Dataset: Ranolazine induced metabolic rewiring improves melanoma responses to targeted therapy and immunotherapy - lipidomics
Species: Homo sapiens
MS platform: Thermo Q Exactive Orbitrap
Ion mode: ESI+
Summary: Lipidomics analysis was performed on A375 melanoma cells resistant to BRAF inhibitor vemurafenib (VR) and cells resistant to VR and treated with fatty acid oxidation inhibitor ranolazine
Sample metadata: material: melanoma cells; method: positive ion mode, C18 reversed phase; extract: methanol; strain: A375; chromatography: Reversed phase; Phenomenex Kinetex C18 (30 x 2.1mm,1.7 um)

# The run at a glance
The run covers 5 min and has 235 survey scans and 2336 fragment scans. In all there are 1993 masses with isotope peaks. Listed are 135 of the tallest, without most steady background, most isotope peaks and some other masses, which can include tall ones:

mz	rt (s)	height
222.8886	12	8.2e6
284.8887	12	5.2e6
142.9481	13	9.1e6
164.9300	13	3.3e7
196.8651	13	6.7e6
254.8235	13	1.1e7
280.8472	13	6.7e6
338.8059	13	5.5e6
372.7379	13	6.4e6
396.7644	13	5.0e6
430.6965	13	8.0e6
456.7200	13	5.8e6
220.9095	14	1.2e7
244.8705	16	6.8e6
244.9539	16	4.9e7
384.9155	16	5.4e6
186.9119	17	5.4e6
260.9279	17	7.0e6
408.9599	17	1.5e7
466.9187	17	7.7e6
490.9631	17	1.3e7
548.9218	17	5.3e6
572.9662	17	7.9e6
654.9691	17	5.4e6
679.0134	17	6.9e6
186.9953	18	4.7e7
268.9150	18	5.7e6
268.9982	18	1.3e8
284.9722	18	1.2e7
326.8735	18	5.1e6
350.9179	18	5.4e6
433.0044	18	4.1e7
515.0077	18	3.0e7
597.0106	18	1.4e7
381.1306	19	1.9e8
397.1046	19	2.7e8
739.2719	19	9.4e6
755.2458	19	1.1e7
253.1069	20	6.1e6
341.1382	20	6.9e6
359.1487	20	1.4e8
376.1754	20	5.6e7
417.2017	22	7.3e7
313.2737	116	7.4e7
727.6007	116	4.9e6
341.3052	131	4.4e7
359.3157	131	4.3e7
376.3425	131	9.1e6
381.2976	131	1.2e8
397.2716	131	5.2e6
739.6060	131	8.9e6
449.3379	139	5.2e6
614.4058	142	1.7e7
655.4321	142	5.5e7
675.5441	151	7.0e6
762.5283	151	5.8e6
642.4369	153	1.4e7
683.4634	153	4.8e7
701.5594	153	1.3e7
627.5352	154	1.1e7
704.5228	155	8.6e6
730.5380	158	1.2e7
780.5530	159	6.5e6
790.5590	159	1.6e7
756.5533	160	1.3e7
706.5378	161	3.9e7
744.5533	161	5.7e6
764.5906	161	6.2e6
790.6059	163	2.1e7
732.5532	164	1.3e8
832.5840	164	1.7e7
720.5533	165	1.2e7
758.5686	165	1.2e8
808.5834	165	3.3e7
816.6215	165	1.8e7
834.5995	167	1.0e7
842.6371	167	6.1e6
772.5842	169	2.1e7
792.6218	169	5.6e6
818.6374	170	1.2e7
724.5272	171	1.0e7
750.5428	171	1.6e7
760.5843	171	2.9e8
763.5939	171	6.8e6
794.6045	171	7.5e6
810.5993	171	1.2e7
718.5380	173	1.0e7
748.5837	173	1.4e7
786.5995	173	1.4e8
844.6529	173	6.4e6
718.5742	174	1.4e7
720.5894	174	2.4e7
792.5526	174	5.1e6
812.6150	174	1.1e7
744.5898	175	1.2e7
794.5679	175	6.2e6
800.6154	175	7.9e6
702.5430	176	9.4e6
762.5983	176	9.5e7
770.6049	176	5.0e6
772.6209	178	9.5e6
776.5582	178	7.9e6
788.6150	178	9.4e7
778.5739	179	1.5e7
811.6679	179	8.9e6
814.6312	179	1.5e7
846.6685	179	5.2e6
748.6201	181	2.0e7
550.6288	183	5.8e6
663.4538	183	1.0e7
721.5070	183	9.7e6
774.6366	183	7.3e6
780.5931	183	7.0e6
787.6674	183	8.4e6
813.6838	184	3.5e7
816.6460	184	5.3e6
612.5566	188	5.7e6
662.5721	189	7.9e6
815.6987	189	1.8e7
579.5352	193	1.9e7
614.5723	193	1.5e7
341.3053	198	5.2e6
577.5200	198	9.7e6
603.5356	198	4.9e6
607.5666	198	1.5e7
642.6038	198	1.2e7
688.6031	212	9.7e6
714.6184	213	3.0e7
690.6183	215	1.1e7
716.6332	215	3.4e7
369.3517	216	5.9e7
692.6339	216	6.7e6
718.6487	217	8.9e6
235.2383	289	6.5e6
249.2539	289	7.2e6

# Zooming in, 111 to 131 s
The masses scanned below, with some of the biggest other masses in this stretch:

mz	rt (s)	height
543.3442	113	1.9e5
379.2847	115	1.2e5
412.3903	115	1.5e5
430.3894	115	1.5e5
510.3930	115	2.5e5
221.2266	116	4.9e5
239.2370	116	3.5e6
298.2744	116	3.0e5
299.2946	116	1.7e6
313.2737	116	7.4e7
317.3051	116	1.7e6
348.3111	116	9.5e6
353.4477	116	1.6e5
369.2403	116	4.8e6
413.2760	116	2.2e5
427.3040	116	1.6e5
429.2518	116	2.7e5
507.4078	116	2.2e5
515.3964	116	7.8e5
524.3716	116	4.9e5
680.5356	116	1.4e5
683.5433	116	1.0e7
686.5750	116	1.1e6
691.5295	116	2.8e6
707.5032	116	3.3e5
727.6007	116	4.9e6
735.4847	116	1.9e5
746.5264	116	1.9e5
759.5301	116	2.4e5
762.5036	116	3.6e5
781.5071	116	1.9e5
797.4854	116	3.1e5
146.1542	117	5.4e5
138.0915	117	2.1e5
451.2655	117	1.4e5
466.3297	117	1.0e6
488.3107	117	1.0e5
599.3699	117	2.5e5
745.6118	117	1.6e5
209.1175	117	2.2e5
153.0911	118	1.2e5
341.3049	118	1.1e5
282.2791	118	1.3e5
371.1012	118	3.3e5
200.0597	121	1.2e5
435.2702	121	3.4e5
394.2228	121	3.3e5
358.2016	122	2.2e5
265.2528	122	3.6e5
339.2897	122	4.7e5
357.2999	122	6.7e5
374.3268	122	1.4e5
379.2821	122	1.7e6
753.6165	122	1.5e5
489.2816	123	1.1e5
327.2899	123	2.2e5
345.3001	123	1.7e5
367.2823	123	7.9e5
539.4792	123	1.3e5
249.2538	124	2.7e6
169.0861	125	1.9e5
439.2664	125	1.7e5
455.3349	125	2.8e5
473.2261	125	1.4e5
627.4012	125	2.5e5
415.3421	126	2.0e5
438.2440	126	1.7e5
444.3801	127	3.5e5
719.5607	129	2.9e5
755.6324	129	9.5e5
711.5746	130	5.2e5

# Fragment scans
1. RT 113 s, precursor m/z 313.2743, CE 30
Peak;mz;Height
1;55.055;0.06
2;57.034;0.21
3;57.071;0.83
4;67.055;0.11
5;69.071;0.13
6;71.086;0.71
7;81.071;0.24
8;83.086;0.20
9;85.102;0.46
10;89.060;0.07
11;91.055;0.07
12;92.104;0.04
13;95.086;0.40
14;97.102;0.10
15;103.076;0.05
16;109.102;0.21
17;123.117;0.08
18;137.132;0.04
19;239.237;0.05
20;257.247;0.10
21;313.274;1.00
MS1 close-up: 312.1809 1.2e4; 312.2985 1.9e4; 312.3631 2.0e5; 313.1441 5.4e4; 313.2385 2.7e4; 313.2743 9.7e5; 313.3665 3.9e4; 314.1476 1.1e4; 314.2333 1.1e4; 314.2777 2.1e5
Likely the lipid MG 16:0 (C19H38O4, [M+H-H2O]+).
Assigned peaks:
- 55.055 = C4H7+
- 57.034 = C3H5O+
- 57.071 = C4H9+
- 67.055 = C5H7+
- 69.071 = C5H9+
- 71.086 = C5H11+
- 81.071 = C6H9+
- 83.086 = C6H11+
- 85.102 = C6H13+
- 91.055 = C7H7+
- 95.086 = C7H11+
- 97.102 = C7H13+
- 103.076 = C5H11O2+
- 109.102 = C8H13+
- 123.117 = C9H15+
- 313.274 = precursor

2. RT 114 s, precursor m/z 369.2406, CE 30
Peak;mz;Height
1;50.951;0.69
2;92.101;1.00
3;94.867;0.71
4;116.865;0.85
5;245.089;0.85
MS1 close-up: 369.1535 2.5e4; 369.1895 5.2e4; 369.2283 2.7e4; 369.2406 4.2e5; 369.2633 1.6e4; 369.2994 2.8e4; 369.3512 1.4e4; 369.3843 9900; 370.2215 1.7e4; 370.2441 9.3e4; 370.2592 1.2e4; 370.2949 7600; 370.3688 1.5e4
The ion is C19H38KO4+. This ion alone may not settle the call. Some main peaks are unassigned, so the spectrum may be mixed.

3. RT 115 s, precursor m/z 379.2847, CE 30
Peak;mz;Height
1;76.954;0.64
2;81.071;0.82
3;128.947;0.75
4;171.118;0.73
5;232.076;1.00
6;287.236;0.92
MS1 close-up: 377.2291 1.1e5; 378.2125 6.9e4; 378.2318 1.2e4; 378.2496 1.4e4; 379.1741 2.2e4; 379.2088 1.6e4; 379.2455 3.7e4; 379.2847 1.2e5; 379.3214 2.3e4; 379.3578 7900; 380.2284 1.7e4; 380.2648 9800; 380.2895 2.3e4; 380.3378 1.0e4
Best ion formula, uncertain: C23H39O4+. A better scan would help confirm this.

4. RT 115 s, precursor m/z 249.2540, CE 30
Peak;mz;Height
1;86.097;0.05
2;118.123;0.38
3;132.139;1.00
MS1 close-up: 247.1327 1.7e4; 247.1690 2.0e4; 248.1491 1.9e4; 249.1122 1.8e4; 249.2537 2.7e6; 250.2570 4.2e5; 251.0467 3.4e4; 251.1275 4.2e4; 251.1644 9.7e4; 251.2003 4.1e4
Low-mass fragments fit 132.139 C7H18NO+, 118.123 C6H16NO+.

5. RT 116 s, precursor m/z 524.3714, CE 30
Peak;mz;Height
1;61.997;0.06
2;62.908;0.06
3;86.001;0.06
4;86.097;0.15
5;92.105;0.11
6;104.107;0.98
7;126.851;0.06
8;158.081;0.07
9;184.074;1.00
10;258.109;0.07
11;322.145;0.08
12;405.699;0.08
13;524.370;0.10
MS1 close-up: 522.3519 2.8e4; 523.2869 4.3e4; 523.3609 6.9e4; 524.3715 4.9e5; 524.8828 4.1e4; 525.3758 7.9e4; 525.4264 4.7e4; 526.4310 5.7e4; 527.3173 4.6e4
[M+H]+ of LPC 18:0, C26H54NO7P (rule-based lipid annotation). The spectrum gives chain length, not branching or attachment site.
Assigned peaks:
- 86.097 = C5H12N+
- 104.107 = C5H14NO+
- 184.074 = C5H15NO4P+
- 524.370 = precursor

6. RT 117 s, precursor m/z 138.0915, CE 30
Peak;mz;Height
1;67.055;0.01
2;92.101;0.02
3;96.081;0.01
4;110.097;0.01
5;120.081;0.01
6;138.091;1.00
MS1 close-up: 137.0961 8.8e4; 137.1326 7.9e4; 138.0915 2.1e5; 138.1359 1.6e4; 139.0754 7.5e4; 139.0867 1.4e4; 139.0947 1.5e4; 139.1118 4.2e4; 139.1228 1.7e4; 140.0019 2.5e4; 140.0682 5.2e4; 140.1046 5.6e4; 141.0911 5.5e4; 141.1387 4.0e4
C8H12NO+; most likely C8H11NO as [M+H]+. No structure assigned.
Assigned peaks:
- 67.055 = C5H7+ (loss of C3H5NO)
- 96.081 = C6H10N+ (loss of C2H2O)
- 110.097 = C7H12N+ (loss of CO)
- 120.081 = C8H10N+ (loss of H2O)
- 138.091 = precursor
Possible structures for C8H11NO [M+H]+ (probability):
- 1,2,3,4,5,6-hexahydro-7H-cyclopenta[b]pyridin-7-one, O=C1CCC2=C1NCCC2, p=14%
- 6-ethenylidene-5-methylpiperidin-2-one, C=C=C1NC(=O)CCC1C, p=5%
- 2-(aziridin-1-yl)cyclohex-3-en-1-one, O=C1CCC=CC1N1CC1, p=4%
- something else, p=77%

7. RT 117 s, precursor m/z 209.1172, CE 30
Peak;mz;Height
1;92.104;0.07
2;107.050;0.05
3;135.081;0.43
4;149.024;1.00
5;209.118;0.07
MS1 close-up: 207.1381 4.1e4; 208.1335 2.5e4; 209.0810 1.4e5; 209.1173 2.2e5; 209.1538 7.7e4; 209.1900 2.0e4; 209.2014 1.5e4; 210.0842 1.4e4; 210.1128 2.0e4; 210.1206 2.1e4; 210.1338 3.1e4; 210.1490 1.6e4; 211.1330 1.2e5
The ion is C12H17O3+. May be an in-source fragment. Some main peaks are unassigned, so the spectrum may be mixed. The spectrum may be mixed.

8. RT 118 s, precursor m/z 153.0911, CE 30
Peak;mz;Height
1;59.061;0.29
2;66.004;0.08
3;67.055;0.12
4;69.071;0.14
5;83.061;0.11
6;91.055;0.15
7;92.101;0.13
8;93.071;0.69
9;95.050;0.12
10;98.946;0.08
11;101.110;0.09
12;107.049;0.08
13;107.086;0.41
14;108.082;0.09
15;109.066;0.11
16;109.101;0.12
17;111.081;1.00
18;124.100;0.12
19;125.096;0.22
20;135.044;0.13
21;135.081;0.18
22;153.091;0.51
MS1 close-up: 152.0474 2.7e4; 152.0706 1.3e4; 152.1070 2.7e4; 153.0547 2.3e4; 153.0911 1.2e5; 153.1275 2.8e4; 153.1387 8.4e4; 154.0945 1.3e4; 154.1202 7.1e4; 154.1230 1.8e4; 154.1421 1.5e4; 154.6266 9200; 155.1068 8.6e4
The ion is C9H13O2+.
Assigned peaks:
- 67.055 = C5H7+ (loss of C4H6O2)
- 69.071 = C5H9+ (loss of C4H4O2)
- 91.055 = C7H7+ (loss of C2H6O2)
- 93.071 = C7H9+ (loss of C2H4O2)
- 95.050 = C6H7O+ (loss of C3H6O)
- 107.049 = C7H7O+ (loss of C2H6O)
- 107.086 = C8H11+ (loss of CH2O2)
- 109.066 = C7H9O+ (loss of C2H4O)
- 109.101 = C8H13+ (loss of CO2)
- 111.081 = C7H11O+ (loss of C2H2O)
- 125.096 = C8H13O+ (loss of CO)
- 135.081 = C9H11O+ (loss of H2O)
- 153.091 = precursor
Possible structures for C9H12O2 [M+H]+ (probability):
- 2-Propenyl 2,4-hexadienoate, C=CCOC(=O)C=CC=CC, p=8%
- [(2Z,4Z)-hepta-2,4,6-trienyl] acetate, C=CC=CC=CCOC(C)=O, p=3%
- something else, p=89%

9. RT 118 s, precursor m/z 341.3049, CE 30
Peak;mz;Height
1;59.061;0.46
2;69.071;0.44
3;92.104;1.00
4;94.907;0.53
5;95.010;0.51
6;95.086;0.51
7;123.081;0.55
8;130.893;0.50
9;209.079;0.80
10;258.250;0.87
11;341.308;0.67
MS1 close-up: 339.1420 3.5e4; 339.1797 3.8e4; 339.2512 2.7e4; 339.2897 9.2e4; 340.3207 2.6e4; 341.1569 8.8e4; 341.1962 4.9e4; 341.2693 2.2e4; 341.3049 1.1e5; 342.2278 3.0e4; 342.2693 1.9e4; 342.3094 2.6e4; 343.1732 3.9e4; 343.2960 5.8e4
Best ion formula, uncertain: C21H41O3+. Some main peaks are unassigned, so the spectrum may be mixed. The spectrum may be mixed.

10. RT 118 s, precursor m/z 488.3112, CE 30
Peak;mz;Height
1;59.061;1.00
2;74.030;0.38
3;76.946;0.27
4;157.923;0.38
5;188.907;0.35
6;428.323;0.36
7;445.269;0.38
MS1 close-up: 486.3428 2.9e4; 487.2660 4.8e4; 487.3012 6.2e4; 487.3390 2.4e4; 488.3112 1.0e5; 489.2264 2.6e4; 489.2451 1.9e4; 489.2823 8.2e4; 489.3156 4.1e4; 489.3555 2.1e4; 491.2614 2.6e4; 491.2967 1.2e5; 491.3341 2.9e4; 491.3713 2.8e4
Best ion formula, uncertain: C23H48NNaO6P+. This ion alone may not settle the call. Some main peaks are unassigned, so the spectrum may be mixed.

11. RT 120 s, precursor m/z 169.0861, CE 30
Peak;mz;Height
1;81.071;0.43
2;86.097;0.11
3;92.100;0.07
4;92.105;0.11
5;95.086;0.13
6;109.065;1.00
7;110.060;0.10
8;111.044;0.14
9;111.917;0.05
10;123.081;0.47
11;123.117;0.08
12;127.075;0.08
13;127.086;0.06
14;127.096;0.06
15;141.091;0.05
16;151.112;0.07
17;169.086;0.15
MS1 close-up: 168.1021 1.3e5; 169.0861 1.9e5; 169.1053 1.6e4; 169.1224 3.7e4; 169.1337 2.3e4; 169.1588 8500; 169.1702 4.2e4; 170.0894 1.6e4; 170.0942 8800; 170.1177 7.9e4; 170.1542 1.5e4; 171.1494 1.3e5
Neutral losses: CH2O2 to 123.081, C2H4O2 to 109.065, C2H2O3 to 95.086. Low-mass fragments fit 111.044 C6H7O2+, 110.060 C6H8NO+, 109.065 C7H9O+, 95.086 C7H11+, 81.071 C6H9+.

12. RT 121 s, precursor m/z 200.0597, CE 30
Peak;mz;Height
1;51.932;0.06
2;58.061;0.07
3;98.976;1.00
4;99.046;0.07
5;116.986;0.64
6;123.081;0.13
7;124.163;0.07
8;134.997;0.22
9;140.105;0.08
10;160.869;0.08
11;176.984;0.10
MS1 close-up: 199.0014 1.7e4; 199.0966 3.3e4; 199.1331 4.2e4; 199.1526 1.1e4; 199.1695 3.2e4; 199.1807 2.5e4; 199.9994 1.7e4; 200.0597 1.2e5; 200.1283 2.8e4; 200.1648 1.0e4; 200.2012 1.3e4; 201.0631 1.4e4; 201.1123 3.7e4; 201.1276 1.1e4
Reads as calcium adduct ion (CaC7H14NO3+).

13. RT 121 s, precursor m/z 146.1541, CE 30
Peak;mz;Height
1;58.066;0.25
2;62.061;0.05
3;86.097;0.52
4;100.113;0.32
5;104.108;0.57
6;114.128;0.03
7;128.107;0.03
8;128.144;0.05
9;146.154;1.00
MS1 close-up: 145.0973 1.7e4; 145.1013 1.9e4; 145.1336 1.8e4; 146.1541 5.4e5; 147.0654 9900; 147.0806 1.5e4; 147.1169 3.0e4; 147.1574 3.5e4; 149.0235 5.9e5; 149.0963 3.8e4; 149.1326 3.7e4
C8H20NO+; most likely C8H19NO as [M+H]+. No structure assigned. Class: Organonitrogen compounds.
Assigned peaks:
- 58.066 = C3H8N+ (loss of C5H12O)
- 62.061 = C2H8NO+ (loss of C6H12)
- 86.097 = C5H12N+ (loss of C3H8O)
- 100.113 = C6H14N+ (loss of C2H6O)
- 104.108 = C5H14NO+ (loss of C3H6)
- 114.128 = C7H16N+ (loss of CH4O)
- 128.144 = C8H18N+ (loss of H2O)
- 146.154 = precursor
Possible structures for C8H19NO [M+H]+ (probability):
- N-ethyl-N-propylpropan-1-amine oxide, CCC[N+]([O-])(CC)CCC, p=31%
- CCCC[N+](C)([O-])CCC (in silico), p=6%
- something else, p=63%

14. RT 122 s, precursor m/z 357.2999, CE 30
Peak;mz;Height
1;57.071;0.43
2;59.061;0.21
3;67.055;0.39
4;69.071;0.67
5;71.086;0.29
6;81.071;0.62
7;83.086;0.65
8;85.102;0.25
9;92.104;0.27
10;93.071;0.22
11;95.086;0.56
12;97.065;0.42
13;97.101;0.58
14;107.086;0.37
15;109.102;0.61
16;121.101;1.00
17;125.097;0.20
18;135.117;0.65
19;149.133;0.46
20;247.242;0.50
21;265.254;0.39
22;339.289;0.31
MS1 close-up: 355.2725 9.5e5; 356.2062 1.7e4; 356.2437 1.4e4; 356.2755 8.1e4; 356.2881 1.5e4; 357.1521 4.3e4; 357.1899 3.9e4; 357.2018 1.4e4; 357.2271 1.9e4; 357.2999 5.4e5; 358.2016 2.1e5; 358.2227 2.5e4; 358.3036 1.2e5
Tentatively the lipid MG 18:1 (C21H40O4, [M+H]+).
Assigned peaks:
- 57.071 = C4H9+
- 67.055 = C5H7+
- 69.071 = C5H9+
- 71.086 = C5H11+
- 81.071 = C6H9+
- 83.086 = C6H11+
- 85.102 = C6H13+
- 93.071 = C7H9+
- 95.086 = C7H11+
- 97.065 = C6H9O+
- 97.101 = C7H13+
- 107.086 = C8H11+
- 109.102 = C8H13+
- 121.101 = C9H13+
- 125.097 = C8H13O+
- 135.117 = C10H15+
- 149.133 = C11H17+
- 265.254 = C18H33O+ (loss of C3H8O3)

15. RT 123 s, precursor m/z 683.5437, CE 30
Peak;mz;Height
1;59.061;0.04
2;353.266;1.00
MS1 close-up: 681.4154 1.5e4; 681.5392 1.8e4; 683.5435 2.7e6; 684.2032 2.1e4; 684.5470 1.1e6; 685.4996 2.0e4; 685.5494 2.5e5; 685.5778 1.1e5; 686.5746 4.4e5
Appears at about the same time as scan 1, and the two masses fit one molecule, C19H38O4, as [M+H-H2O]+ there and [2M+Na]+ here. The ion is then C38H76NaO8+.

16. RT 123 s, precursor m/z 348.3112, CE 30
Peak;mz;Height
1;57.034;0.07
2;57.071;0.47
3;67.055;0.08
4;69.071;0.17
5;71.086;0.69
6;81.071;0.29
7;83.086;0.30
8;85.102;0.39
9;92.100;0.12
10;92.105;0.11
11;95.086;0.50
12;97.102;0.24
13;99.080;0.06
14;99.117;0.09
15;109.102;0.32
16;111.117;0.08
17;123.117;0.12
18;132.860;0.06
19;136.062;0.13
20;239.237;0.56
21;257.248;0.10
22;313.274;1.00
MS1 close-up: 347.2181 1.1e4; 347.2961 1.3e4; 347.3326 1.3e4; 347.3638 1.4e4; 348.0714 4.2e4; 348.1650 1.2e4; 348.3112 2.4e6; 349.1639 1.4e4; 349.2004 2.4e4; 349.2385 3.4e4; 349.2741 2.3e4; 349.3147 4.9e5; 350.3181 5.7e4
Appears at about the same time as scan 1, and together they fit one molecule, C19H38O4, as [M+H-H2O]+ there and [M+NH4]+ here. That would make the ion C19H42NO4+.
Assigned peaks:
- 57.034 = C3H5O+
- 57.071 = C4H9+
- 67.055 = C5H7+
- 69.071 = C5H9+
- 71.086 = C5H11+
- 81.071 = C6H9+
- 83.086 = C6H11+
- 85.102 = C6H13+
- 95.086 = C7H11+
- 97.102 = C7H13+
- 99.080 = C6H11O+
- 99.117 = C7H15+
- 109.102 = C8H13+
- 111.117 = C8H15+
- 123.117 = C9H15+
- 257.248 = C16H33O2+ (loss of C3H9NO2)

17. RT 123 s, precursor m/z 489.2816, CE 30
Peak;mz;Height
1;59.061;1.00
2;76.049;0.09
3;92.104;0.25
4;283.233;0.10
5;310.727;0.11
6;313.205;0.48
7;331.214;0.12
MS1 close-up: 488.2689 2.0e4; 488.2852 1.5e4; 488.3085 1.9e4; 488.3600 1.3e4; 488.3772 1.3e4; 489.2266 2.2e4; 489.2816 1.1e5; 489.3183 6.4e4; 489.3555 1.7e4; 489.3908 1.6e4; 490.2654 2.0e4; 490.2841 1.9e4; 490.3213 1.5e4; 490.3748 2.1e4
Low-mass fragments fit 59.061 C2H7N2+. Ranked ion formulas (unconfirmed): C23H41N2O9+ 0.11. The spectrum may be mixed.

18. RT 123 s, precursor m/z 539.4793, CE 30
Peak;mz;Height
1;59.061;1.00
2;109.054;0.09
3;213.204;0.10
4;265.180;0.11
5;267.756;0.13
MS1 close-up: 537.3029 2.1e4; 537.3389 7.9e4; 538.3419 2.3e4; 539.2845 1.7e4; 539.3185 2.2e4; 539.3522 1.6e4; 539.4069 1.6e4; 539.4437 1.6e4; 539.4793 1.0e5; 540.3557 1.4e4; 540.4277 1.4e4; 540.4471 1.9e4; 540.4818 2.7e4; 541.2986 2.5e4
Low-mass fragments fit 59.061 C2H7N2+. Ranked ion formulas (unconfirmed): C32H63N2O4+ 0.26.

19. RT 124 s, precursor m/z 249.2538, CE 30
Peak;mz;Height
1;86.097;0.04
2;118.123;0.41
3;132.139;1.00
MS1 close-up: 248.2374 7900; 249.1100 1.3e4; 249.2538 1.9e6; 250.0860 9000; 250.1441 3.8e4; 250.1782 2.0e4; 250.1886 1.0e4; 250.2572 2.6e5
Low-mass fragments fit 132.139 C7H18NO+, 118.123 C6H16NO+.

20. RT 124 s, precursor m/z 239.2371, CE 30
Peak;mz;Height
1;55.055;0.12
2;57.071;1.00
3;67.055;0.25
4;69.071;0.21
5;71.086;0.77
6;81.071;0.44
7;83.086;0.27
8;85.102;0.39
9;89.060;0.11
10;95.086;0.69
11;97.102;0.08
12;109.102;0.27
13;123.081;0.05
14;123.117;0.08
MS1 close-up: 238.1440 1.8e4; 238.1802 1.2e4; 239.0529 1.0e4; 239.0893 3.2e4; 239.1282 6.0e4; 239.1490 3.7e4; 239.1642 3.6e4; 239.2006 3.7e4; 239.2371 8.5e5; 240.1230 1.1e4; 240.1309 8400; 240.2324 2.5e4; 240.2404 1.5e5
The ion is C16H31O+. Class: Fatty Acyls.
Assigned peaks:
- 55.055 = C4H7+
- 57.071 = C4H9+
- 67.055 = C5H7+
- 69.071 = C5H9+
- 71.086 = C5H11+
- 81.071 = C6H9+
- 83.086 = C6H11+
- 85.102 = C6H13+
- 95.086 = C7H11+
- 97.102 = C7H13+
- 109.102 = C8H13+
- 123.117 = C9H15+

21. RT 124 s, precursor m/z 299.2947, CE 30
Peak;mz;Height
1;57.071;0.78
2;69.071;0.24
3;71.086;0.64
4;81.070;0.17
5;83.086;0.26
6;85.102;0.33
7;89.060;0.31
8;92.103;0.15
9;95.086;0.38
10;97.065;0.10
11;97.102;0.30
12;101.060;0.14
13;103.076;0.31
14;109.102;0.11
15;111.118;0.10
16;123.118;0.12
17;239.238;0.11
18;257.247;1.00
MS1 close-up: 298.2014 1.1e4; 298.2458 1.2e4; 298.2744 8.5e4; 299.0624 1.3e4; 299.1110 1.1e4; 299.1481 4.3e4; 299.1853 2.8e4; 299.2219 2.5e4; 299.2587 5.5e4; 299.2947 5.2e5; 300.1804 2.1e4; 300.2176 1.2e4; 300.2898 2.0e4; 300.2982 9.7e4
C19H39O2+; most likely C19H38O2 as [M+H]+. No structure assigned.
Assigned peaks:
- 57.071 = C4H9+
- 69.071 = C5H9+
- 71.086 = C5H11+
- 81.070 = C6H9+
- 83.086 = C6H11+
- 85.102 = C6H13+
- 95.086 = C7H11+
- 97.065 = C6H9O+
- 97.102 = C7H13+
- 101.060 = C5H9O2+
- 103.076 = C5H11O2+
- 109.102 = C8H13+
- 111.118 = C8H15+
- 123.118 = C9H15+
- 239.238 = C16H31O+ (loss of C3H8O)

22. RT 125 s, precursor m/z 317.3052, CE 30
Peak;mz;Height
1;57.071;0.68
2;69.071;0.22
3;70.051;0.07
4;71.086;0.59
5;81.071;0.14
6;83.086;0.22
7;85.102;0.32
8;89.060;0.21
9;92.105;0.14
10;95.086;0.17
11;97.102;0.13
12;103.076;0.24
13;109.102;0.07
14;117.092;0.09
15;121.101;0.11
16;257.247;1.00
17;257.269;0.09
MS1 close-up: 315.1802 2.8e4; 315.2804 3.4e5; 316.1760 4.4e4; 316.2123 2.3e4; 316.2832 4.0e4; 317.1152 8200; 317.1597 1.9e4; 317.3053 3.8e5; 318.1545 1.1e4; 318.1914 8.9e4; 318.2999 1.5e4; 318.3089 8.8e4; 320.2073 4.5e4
Best ion formula, uncertain: C19H41O3+.
Assigned peaks:
- 57.071 = C4H9+
- 69.071 = C5H9+
- 71.086 = C5H11+
- 81.071 = C6H9+
- 83.086 = C6H11+
- 85.102 = C6H13+
- 95.086 = C7H11+
- 97.102 = C7H13+
- 103.076 = C5H11O2+
- 109.102 = C8H13+
- 117.092 = C6H13O2+
- 121.101 = C9H13+

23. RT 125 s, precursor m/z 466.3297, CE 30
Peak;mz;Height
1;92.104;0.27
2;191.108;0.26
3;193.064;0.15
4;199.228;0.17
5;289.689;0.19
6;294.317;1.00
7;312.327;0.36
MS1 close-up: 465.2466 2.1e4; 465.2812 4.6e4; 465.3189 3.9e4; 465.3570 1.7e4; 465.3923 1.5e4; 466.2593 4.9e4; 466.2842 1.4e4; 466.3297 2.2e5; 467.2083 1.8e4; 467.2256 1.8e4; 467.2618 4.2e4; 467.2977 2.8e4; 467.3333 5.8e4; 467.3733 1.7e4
C23H49NO6P+; most likely C23H48NO6P as [M+H]+. No structure assigned. Class: Glycerophospholipids.
Assigned peaks:
- 191.108 = C12H15O2+
- 193.064 = C7H14O4P+
- 294.317 = C20H40N+
Possible structures for C23H48NO6P [M+H]+ (probability):
- CCCCCCCCC=CCCCCCCCCNCCOP(=O)(O)OCC(O)CO (in silico), p=12%
- CCCCCCCCC=CCCCCCCCCC(CN)OP(=O)(O)OCC(O)CO, p=5%
- something else, p=83%

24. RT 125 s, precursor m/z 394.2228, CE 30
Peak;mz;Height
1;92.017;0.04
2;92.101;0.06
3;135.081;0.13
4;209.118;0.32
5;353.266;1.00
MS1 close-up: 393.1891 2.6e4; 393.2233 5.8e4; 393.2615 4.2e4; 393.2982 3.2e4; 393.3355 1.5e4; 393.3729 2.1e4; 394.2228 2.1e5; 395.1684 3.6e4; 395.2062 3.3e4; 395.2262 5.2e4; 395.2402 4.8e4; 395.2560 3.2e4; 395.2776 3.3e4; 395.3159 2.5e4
The ion is C21H32NO6+. Some main peaks are unassigned, so the spectrum may be mixed.

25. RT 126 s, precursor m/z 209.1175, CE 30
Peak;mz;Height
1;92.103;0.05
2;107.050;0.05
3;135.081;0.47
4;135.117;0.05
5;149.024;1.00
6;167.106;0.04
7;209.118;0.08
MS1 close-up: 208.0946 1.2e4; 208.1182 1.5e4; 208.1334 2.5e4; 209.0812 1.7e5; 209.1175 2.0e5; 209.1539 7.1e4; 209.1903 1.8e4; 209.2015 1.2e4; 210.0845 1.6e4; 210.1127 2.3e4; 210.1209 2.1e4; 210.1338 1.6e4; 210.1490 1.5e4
The ion is C12H17O3+. May be an in-source fragment. Some main peaks are unassigned, so the spectrum may be mixed. The spectrum may be mixed.

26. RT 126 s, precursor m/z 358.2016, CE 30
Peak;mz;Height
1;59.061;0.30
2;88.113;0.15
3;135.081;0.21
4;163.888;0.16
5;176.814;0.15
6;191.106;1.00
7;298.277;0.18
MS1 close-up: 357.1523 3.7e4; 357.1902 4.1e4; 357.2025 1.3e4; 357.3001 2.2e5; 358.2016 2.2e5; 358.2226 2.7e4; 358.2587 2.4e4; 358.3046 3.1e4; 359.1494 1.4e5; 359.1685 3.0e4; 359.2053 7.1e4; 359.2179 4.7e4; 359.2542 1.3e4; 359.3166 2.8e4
The ion is C21H28NO4+.

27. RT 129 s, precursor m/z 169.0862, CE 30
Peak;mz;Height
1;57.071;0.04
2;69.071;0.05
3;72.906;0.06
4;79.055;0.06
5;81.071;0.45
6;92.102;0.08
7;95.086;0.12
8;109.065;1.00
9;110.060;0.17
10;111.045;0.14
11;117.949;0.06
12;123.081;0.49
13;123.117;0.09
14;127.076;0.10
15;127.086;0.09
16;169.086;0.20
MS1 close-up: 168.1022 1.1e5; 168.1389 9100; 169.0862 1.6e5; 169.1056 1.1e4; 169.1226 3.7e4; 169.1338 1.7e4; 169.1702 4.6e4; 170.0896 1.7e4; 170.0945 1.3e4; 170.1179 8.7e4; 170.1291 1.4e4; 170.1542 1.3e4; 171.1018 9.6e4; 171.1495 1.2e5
The ion is C9H13O3+.
Assigned peaks:
- 57.071 = C4H9+
- 69.071 = C5H9+
- 79.055 = C6H7+ (loss of C3H6O3)
- 81.071 = C6H9+ (loss of C3H4O3)
- 95.086 = C7H11+ (loss of C2H2O3)
- 109.065 = C7H9O+ (loss of C2H4O2)
- 111.045 = C6H7O2+ (loss of C3H6O)
- 123.081 = C8H11O+ (loss of CH2O2)
- 127.076 = C7H11O2+ (loss of C2H2O)
- 169.086 = precursor

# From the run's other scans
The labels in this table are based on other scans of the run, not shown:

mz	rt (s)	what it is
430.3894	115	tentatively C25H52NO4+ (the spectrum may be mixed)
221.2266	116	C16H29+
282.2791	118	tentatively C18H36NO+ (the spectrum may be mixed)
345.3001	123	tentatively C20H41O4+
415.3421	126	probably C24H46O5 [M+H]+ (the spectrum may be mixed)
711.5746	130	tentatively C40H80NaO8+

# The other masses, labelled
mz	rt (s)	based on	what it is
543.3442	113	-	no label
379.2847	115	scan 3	tentatively C23H39O4+
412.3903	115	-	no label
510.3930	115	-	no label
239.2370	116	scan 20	C16H31O+
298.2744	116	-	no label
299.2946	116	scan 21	probably C19H38O2 [M+H]+
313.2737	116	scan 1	likely MG 16:0, C19H38O4 [M+H-H2O]+
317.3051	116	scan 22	tentatively C19H41O3+
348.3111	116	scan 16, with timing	probably [M+NH4]+ of the molecule that gives 313.2737 (likely MG 16:0)
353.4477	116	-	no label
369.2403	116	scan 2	probably C19H38KO4+ (the spectrum may be mixed)
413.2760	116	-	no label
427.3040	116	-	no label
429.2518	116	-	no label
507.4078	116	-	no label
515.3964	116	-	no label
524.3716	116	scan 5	LPC 18:0, C26H54NO7P [M+H]+
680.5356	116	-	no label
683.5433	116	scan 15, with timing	probably [2M+Na]+ of the molecule that gives 313.2737 (likely MG 16:0)
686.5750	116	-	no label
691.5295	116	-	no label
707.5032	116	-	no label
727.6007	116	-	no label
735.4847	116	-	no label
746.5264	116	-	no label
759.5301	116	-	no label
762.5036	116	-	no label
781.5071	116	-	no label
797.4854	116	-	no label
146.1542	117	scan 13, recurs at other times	probably C8H19NO [M+H]+ (perhaps background, or a peak's tail)
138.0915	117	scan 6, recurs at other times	probably C8H11NO [M+H]+ (perhaps background, or a peak's tail)
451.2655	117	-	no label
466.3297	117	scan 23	probably C23H48NO6P [M+H]+
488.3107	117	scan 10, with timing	probably [M+Na]+ of the molecule that gives 466.3297 (C23H48NO6P)
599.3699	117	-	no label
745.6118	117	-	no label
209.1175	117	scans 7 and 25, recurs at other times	probably C12H17O3+ (the spectrum may be mixed) (perhaps background, or a peak's tail)
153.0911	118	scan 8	C9H13O2+
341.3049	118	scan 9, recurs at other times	tentatively C21H41O3+ (the spectrum may be mixed) (perhaps background, or a peak's tail)
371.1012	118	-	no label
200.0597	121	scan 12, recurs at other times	probably a calcium adduct ion (perhaps background, or a peak's tail)
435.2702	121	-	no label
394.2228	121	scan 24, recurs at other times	probably C21H32NO6+ (the spectrum may be mixed) (perhaps background, or a peak's tail)
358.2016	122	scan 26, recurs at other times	probably C21H28NO4+ (perhaps background, or a peak's tail)
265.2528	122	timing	probably an in-source fragment of the molecule that gives 357.2999 (tentatively MG 18:1)
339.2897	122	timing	probably [M+H-H2O]+ of the molecule that gives 357.2999 (tentatively MG 18:1)
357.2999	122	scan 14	tentatively MG 18:1, C21H40O4 [M+H]+
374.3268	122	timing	probably [M+NH4]+ of the molecule that gives 357.2999 (tentatively MG 18:1)
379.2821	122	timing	probably [M+Na]+ of the molecule that gives 357.2999 (tentatively MG 18:1)
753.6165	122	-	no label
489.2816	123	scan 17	no label
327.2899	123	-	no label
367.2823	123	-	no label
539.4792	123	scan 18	no label
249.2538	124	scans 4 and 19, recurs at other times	no label (perhaps background, or a peak's tail)
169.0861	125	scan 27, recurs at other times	C9H13O3+ (perhaps background, or a peak's tail)
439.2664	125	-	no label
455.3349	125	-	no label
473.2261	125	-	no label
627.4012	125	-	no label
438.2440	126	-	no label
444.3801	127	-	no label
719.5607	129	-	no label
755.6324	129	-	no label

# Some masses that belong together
- At 116 s, 3 masses probably come from one molecule, likely MG 16:0 (C19H38O4): 313.2737 [M+H-H2O]+, 348.3111 [M+NH4]+ and 683.5433 [2M+Na]+.
- At 117 s, 2 masses probably come from one molecule, C23H48NO6P: 466.3297 [M+H]+ and 488.3107 [M+Na]+.
- At 122 s, 5 masses probably come from one molecule, tentatively MG 18:1 (C21H40O4): 357.2999 [M+H]+, 379.2821 [M+Na]+, 374.3268 [M+NH4]+, 339.2897 [M+H-H2O]+ and 265.2528 fragment.